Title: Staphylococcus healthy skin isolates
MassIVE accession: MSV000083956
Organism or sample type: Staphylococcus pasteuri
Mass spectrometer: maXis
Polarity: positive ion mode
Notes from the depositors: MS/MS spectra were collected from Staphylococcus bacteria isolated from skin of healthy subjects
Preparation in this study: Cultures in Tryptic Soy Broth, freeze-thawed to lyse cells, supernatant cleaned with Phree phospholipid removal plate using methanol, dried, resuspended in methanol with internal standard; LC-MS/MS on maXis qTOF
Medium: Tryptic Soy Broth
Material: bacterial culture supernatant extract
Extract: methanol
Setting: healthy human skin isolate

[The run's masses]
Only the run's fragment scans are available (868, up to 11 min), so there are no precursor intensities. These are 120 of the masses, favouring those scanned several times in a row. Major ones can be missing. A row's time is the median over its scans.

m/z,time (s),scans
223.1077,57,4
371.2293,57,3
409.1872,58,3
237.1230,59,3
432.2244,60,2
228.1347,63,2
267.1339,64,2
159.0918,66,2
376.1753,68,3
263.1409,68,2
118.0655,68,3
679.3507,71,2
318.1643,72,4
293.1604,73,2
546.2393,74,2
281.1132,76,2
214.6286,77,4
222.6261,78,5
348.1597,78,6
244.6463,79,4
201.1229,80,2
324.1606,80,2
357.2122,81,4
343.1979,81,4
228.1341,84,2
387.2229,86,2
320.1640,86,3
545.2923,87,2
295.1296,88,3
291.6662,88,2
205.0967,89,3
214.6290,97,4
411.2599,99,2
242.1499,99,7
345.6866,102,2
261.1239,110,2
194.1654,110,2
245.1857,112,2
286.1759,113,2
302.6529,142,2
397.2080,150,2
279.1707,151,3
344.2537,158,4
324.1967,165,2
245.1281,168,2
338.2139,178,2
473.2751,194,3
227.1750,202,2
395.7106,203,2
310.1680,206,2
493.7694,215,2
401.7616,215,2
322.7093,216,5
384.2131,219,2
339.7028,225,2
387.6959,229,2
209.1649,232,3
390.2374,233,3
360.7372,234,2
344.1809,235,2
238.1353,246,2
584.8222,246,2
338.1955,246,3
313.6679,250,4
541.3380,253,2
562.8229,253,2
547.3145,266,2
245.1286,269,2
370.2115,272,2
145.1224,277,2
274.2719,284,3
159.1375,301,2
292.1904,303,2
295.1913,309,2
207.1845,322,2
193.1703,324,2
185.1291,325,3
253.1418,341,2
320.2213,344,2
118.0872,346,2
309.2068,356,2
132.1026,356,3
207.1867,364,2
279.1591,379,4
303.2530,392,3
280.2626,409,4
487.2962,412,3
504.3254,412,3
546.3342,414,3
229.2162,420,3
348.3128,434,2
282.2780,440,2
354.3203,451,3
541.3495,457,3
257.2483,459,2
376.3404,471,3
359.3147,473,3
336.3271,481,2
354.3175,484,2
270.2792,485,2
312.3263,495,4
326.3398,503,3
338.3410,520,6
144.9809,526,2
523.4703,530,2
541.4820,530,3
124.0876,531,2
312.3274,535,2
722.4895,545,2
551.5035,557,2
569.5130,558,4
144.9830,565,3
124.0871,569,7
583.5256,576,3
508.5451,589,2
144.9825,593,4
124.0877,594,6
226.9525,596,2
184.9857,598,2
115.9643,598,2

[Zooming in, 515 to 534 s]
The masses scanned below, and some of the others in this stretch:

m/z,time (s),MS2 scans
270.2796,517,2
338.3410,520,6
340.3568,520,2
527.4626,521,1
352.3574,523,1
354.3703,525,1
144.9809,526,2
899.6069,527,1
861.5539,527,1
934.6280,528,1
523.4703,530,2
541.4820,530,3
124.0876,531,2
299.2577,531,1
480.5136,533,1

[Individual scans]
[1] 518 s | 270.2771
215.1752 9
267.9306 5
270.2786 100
Best ion formula, uncertain: C17H36NO+. This scan alone may not settle the call.

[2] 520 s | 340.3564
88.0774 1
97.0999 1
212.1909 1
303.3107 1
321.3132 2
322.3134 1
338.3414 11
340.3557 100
Composition C22H46NO+; not identified further.

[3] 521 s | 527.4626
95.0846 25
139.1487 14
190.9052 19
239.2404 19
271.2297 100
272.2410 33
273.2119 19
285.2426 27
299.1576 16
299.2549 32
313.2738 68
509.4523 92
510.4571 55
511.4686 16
Losses from the precursor: H2O to 509.4523. Best ion formula, uncertain: C32H63O5+. Much of the strong signal is not assigned to this ion.

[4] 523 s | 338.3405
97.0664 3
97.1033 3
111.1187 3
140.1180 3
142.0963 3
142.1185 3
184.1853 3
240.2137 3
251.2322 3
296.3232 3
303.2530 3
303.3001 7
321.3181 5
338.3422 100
Best ion formula, uncertain: C22H44NO+. This scan alone may not settle the call.

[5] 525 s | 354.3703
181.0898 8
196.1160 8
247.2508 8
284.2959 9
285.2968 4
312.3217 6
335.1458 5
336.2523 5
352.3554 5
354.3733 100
Losses from the precursor: C3H6 to 312.3217. Composition C23H48NO+; not identified further. This scan alone may not settle the call.

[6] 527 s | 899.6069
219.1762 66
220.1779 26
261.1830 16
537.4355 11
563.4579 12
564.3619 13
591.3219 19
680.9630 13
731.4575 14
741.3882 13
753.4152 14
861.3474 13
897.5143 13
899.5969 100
Best ion formula, uncertain: C56H83O9+. Another ion of the same compound would help confirm this.

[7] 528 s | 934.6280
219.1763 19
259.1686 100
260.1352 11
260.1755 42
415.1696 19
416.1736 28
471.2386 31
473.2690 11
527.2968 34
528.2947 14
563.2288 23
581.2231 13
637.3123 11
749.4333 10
Best ion formula, uncertain: C56H88NO10+. This scan alone may not settle the call.

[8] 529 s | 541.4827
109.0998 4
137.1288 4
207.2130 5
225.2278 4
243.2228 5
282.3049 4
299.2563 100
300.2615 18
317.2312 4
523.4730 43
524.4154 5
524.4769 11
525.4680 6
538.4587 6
Losses from the precursor: H2O to 523.4730. Best ion formula, uncertain: C33H65O5+. This scan alone may not settle the call.

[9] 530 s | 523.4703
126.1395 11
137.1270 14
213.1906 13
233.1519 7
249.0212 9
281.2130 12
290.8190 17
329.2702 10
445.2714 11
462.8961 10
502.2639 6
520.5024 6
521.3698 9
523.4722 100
Composition C33H63O4+; not identified further. Another ion of the same compound would help confirm this.

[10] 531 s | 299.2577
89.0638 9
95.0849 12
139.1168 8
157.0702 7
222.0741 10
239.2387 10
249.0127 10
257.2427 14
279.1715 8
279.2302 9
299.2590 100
Losses from the precursor: C2H4O2 to 239.2387. Best ion formula, uncertain: C18H35O3+.

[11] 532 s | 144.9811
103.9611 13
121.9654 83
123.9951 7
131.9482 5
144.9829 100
Best ion formula, uncertain: C2H7ClO3P+.

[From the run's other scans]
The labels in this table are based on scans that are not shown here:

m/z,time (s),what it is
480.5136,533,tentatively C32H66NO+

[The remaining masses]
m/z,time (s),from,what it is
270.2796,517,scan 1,tentatively C17H36NO+
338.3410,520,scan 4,tentatively C22H44NO+
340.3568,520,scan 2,probably C22H46NO+
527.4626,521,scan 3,tentatively C32H63O5+ (the spectrum may be mixed)
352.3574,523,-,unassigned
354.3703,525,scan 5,probably C23H48NO+
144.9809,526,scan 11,tentatively C2H7ClO3P+
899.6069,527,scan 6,tentatively C56H83O9+
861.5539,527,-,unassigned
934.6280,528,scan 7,tentatively C56H88NO10+
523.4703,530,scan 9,probably C33H63O4+
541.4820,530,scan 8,tentatively C33H65O5+
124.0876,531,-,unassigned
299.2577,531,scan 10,tentatively C18H35O3+